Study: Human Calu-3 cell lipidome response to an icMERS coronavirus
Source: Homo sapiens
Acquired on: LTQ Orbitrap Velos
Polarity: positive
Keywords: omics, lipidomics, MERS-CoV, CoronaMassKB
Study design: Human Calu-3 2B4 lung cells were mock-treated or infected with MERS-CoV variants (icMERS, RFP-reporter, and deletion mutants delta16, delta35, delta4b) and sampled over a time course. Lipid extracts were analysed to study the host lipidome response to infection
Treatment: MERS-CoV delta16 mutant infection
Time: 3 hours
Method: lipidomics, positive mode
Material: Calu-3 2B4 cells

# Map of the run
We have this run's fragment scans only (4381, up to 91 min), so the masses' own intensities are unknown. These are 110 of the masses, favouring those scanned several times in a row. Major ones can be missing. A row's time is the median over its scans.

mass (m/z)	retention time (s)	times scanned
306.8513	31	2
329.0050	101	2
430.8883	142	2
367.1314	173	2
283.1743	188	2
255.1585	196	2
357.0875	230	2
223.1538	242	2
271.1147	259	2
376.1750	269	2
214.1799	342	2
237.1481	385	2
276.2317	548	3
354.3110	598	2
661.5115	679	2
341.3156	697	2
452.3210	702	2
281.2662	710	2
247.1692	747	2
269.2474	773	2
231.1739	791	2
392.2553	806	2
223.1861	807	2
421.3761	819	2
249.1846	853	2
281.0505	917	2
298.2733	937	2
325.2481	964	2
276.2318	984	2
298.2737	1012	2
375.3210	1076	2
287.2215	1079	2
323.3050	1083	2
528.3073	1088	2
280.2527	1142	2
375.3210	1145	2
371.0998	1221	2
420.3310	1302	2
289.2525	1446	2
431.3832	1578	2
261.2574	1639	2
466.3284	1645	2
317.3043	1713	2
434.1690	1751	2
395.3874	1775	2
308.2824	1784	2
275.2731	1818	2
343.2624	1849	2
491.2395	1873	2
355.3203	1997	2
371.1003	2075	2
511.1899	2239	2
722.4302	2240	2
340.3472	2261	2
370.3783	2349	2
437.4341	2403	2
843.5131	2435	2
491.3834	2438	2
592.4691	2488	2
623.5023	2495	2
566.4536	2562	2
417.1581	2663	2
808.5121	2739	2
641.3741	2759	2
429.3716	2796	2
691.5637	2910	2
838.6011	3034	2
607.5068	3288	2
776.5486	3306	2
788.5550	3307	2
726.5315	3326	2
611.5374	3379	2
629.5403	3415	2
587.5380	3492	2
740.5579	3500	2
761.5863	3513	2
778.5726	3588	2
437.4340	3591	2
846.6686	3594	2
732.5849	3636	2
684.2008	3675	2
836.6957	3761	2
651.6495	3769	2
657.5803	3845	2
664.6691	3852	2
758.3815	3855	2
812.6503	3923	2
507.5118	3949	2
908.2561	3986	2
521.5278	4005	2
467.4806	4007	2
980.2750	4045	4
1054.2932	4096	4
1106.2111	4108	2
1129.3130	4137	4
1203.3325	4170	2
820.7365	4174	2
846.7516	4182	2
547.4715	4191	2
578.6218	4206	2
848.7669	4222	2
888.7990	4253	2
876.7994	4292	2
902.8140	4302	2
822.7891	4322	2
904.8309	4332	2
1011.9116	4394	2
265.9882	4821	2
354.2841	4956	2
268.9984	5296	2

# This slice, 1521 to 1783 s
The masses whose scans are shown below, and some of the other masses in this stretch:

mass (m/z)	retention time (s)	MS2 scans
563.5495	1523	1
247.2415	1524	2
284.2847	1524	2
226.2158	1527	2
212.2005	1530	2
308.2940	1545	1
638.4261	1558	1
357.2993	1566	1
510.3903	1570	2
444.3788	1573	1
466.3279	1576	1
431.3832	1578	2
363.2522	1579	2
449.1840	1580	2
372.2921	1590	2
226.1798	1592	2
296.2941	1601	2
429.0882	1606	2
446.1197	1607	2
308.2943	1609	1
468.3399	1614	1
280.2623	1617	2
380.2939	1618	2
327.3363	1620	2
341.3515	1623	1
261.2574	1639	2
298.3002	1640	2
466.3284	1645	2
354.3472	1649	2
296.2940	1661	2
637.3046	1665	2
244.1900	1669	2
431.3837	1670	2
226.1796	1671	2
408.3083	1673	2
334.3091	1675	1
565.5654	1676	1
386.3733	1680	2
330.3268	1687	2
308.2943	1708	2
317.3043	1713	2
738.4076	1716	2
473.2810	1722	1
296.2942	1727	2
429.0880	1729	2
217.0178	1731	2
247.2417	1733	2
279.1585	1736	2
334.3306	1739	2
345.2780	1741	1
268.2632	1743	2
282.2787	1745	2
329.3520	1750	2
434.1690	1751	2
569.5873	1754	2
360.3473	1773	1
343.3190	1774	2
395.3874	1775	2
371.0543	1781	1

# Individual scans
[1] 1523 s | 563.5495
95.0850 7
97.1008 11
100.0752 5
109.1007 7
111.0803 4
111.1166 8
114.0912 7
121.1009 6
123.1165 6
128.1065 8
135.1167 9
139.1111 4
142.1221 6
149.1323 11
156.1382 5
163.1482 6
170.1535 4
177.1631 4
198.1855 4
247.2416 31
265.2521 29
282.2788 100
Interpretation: The ion is C36H71N2O2+.
Peak assignments: 95.0850: C7H11+; 97.1008: C7H13+; 100.0752: C5H10NO+; 109.1007: C8H13+; 111.0803: C7H11O+; 111.1166: C8H15+; 114.0912: C6H12NO+; 121.1009: C9H13+; 123.1165: C9H15+; 128.1065: C7H14NO+; 135.1167: C10H15+; 142.1221: C8H16NO+; 149.1323: C11H17+; 156.1382: C9H18NO+; 163.1482: C12H19+; 170.1535: C10H20NO+; 247.2416: C18H31+; 265.2521: C18H33O+; 282.2788: C18H36NO+

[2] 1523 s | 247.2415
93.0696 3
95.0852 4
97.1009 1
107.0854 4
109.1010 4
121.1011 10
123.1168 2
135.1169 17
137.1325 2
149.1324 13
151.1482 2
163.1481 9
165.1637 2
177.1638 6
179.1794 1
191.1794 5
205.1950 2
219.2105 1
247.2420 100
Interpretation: The ion is C18H31+.
Peak assignments: 93.0696: C7H9+; 95.0852: C7H11+; 97.1009: C7H13+; 107.0854: C8H11+; 109.1010: C8H13+; 121.1011: C9H13+; 123.1168: C9H15+; 135.1169: C10H15+; 137.1325: C10H17+; 149.1324: C11H17+ (C7H14 lost); 151.1482: C11H19+ (C7H12 lost); 163.1481: C12H19+ (C6H12 lost); 165.1637: C12H21+ (C6H10 lost); 177.1638: C13H21+ (C5H10 lost); 179.1794: C13H23+ (C5H8 lost); 191.1794: C14H23+ (C4H8 lost); 205.1950: C15H25+ (C3H6 lost); 247.2420: C18H31+ (precursor)

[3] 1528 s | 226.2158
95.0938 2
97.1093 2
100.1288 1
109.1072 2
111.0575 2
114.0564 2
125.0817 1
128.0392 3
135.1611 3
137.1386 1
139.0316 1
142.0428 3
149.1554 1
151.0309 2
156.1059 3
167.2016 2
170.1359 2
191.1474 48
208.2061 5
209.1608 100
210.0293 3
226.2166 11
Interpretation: The ion is C14H28NO+. A better scan would help confirm this. Much of the strong signal is not assigned to this ion.

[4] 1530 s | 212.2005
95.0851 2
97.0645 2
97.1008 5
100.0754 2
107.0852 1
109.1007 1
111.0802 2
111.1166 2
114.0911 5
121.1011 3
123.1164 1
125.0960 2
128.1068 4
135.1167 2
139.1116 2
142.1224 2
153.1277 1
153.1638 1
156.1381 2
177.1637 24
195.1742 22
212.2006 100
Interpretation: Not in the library, but it fragments like delta-Tridecalactone (CCCCCCCCC1CCCC(=O)O1) offset by -0.9840 = +HN -O. (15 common, 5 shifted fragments) That gives C13H25NO ([M+H]+). Suggests O replaced by NH (such as acid to amide). The link is tentative.
Peak assignments: 95.0851: C7H11+; 97.1008: C7H13+; 100.0754: C5H10NO+; 107.0852: C8H11+; 109.1007: C8H13+; 111.1166: C8H15+; 114.0911: C6H12NO+ (C7H14 lost); 123.1164: C9H15+ (C4H11NO lost); 125.0960: C8H13O+ (C5H13N lost); 128.1068: C7H14NO+ (C6H12 lost); 135.1167: C10H15+; 139.1116: C9H15O+ (C4H11N lost); 142.1224: C8H16NO+ (C5H10 lost); 153.1277: C10H17O+ (C3H9N lost); 156.1381: C9H18NO+ (C4H8 lost); 177.1637: C13H21+ (H2O + NH3 lost); 195.1742: C13H23O+ (NH3 lost); 212.2006: C13H26NO+ (precursor)

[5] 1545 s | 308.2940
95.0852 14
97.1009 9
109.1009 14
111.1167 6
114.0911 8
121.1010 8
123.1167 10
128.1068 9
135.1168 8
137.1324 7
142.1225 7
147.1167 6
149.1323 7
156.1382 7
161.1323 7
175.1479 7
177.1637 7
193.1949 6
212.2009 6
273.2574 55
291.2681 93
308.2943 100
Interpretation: The ion is C20H38NO+.
Peak assignments: 95.0852: C7H11+; 97.1009: C7H13+; 109.1009: C8H13+; 111.1167: C8H15+; 114.0911: C6H12NO+; 121.1010: C9H13+; 123.1167: C9H15+; 128.1068: C7H14NO+; 135.1168: C10H15+; 137.1324: C10H17+; 142.1225: C8H16NO+; 147.1167: C11H15+; 149.1323: C11H17+; 156.1382: C9H18NO+; 161.1323: C12H17+; 177.1637: C13H21+; 193.1949: C14H25+; 212.2009: C13H26NO+ (C7H12 lost); 273.2574: C20H33+ (H2O + NH3 lost); 291.2681: C20H35O+ (NH3 lost); 308.2943: C20H38NO+ (precursor)

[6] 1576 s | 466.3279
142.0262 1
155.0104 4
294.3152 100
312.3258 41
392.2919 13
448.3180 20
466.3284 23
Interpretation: Likely formula C23H48NO6P ([M+H]+, ion C23H49NO6P+).
Peak assignments: 155.0104: C3H8O5P+; 294.3152: C20H40N+; 312.3258: C20H42NO+; 392.2919: C20H43NO4P+ (C3H6O2 lost); 448.3180: C23H47NO5P+ (H2O lost); 466.3284: C23H49NO6P+ (precursor)

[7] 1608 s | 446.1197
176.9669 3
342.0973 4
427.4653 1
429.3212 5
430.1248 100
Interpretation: Tentative formulas, best first: C23H21NNaO7+, score 0.31; C18H25NO10P+, score 0.24; C21H24N3O4S2+, score 0.21. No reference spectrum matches.

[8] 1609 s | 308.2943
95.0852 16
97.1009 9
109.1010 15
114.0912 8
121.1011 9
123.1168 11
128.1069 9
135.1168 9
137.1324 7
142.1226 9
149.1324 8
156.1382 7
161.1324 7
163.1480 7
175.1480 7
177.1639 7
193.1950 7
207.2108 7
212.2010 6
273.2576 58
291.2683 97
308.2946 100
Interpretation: The ion is C20H38NO+.
Peak assignments: 95.0852: C7H11+; 97.1009: C7H13+; 109.1010: C8H13+; 114.0912: C6H12NO+; 121.1011: C9H13+; 123.1168: C9H15+; 128.1069: C7H14NO+; 135.1168: C10H15+; 137.1324: C10H17+; 142.1226: C8H16NO+; 149.1324: C11H17+; 156.1382: C9H18NO+; 161.1324: C12H17+; 163.1480: C12H19+; 177.1639: C13H21+; 193.1950: C14H25+; 207.2108: C15H27+; 212.2010: C13H26NO+ (C7H12 lost); 273.2576: C20H33+ (H2O + NH3 lost); 291.2683: C20H35O+ (NH3 lost); 308.2946: C20H38NO+ (precursor)

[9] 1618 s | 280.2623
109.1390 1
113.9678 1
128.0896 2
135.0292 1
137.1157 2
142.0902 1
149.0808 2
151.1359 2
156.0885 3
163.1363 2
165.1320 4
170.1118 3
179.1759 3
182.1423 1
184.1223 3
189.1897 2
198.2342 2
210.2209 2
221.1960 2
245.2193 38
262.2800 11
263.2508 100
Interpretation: Ion formula probably C18H34NO+. A better scan would help confirm this. Much of the strong signal is not assigned to this ion.

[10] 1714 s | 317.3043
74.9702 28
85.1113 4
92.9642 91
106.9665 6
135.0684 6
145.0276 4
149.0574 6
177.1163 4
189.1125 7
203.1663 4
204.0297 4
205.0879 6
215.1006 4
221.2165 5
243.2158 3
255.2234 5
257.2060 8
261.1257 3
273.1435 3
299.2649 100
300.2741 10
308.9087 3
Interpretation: Ion formula probably C19H41O3+. A better scan would help confirm this. Much of the strong signal is not assigned to this ion.

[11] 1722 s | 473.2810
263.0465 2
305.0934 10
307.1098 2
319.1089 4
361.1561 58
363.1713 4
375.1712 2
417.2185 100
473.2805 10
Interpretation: Likely formula C28H41O4P ([M+H]+, ion C28H42O4P+). Likely class: Organic phosphoric acids and derivatives.
Candidates for C28H41O4P [M+H]+, with the chance of each: 49% CC(C)(C)c1cc2c(c(C(C)(C)C)c1)OP(=O)(O)Oc1c-2cc(C(C)(C)C)cc1C(C)(C)C; 3% CCCc1cc2c(c(C(C)(C)C)c1)OP(=O)(O)Oc1c(cc(CCC)cc1C(C)(C)C)CC2; 48% other
Peak assignments: 305.0934: C16H18O4P+; 361.1561: C20H26O4P+; 417.2185: C24H34O4P+ (C4H8 lost); 473.2805: C28H42O4P+ (precursor)

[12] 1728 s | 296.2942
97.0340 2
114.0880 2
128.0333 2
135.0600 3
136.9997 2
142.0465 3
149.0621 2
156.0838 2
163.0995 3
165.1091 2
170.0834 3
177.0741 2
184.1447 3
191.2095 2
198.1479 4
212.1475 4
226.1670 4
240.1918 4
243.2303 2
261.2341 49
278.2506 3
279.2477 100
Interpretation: The ion is C19H38NO+. A better scan would help confirm this. Much of the strong signal is not assigned to this ion.

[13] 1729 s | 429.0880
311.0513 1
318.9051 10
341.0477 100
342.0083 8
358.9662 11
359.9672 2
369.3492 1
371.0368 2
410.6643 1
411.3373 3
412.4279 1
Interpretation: Likely siloxane background ion. A better scan would help confirm this.

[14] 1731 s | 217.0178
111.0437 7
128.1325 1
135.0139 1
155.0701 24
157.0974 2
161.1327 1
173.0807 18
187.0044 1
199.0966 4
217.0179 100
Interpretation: Fragments with one fitting formula: 111.0437 C6H7O2+. Formula: undetermined. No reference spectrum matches.

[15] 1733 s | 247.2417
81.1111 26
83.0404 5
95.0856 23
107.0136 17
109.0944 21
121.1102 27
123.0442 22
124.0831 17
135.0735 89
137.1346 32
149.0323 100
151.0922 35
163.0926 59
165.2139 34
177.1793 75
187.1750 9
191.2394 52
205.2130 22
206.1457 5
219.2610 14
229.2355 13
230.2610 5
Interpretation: The ion is C18H31+. A better scan would help confirm this. Much of the strong signal is not assigned to this ion.

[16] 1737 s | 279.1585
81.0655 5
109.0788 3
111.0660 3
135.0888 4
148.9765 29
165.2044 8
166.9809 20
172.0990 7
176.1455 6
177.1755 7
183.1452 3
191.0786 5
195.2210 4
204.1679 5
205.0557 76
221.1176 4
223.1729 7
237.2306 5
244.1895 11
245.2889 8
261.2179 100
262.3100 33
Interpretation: The ion is C16H23O4+. A better scan would help confirm this. Much of the strong signal is not assigned to this ion.

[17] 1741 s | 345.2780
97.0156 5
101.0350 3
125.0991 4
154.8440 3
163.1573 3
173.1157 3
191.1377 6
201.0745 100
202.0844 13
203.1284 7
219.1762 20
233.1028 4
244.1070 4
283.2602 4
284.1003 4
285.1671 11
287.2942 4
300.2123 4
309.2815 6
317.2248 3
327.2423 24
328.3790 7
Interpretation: The ion is C23H37O2+. A better scan would help confirm this.

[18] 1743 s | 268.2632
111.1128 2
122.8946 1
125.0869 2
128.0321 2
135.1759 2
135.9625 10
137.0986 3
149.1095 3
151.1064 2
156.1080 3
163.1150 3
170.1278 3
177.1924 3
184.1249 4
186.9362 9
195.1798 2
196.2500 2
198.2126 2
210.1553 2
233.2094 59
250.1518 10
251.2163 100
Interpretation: The ion is C17H34NO+. A better scan would help confirm this. Much of the strong signal is not assigned to this ion.

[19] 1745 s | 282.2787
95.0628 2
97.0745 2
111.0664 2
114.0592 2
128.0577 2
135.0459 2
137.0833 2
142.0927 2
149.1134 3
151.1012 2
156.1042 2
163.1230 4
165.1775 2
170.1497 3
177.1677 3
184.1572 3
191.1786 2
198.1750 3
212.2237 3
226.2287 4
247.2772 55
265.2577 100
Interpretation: Ion formula probably C18H36NO+. Much of the strong signal is not assigned to this ion.

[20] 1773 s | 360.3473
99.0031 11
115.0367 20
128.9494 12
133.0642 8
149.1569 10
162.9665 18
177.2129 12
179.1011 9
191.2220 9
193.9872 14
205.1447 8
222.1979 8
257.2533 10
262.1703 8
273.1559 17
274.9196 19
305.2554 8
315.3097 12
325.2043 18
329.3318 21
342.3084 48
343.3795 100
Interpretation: Ion formula probably C21H46NO3+. A better scan would help confirm this.

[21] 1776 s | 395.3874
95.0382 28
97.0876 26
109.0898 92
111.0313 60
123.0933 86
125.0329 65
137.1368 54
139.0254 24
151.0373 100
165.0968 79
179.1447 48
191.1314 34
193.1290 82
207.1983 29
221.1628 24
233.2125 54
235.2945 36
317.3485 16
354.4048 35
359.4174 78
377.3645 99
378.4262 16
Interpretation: The ion is C26H51O2+. A better scan would help confirm this. Much of the strong signal is not assigned to this ion.

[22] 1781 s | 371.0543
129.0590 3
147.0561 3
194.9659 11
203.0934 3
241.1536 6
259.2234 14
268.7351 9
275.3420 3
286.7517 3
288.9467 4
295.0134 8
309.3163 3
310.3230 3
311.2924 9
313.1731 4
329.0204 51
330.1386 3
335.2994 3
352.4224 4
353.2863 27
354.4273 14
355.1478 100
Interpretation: Likely metal adduct ion. A better scan would help confirm this.

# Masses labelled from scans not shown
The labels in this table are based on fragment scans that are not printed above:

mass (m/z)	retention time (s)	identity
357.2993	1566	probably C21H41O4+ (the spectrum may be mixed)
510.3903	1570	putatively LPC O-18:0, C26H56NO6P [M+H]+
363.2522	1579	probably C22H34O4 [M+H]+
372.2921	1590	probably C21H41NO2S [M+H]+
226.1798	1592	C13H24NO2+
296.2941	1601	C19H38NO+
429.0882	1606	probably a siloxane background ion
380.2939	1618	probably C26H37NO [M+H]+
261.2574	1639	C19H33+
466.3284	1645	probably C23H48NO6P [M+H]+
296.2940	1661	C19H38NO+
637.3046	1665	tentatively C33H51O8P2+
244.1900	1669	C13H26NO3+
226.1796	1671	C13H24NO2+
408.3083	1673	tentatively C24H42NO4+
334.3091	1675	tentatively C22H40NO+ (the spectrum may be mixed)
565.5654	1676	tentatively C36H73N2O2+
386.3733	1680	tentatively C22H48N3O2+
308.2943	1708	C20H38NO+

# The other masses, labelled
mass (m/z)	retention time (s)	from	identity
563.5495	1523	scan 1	C36H71N2O2+
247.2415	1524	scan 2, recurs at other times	C18H31+ (perhaps background, or a peak's tail)
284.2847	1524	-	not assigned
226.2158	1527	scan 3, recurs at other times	probably C14H28NO+ (the spectrum may be mixed) (perhaps background, or a peak's tail)
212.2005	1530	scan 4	probably C13H25NO [M+H]+
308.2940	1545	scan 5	C20H38NO+
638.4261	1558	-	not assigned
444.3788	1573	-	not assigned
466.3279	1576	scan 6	probably C23H48NO6P [M+H]+
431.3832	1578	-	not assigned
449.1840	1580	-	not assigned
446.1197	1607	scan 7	not assigned
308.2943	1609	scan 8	C20H38NO+
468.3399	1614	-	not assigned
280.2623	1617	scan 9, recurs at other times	tentatively C18H34NO+ (the spectrum may be mixed) (perhaps background, or a peak's tail)
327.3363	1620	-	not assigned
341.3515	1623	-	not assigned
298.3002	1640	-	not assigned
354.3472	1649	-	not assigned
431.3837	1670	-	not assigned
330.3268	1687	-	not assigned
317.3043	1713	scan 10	tentatively C19H41O3+ (the spectrum may be mixed)
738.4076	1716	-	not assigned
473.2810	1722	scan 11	probably C28H41O4P [M+H]+
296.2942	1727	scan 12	probably C19H38NO+ (the spectrum may be mixed)
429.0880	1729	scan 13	probably a siloxane background ion
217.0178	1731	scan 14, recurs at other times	not assigned (perhaps background, or a peak's tail)
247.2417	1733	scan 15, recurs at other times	probably C18H31+ (the spectrum may be mixed) (perhaps background, or a peak's tail)
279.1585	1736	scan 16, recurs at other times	probably C16H23O4+ (the spectrum may be mixed) (perhaps background, or a peak's tail)
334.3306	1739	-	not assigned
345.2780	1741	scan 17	probably C23H37O2+
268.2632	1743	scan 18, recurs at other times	probably C17H34NO+ (the spectrum may be mixed) (perhaps background, or a peak's tail)
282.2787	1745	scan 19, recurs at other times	tentatively C18H36NO+ (the spectrum may be mixed) (perhaps background, or a peak's tail)
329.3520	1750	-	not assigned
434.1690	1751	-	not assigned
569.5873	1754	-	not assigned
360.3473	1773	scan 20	tentatively C21H46NO3+
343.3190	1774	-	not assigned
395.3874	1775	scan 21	probably C26H51O2+ (the spectrum may be mixed)
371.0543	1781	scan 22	probably a metal adduct ion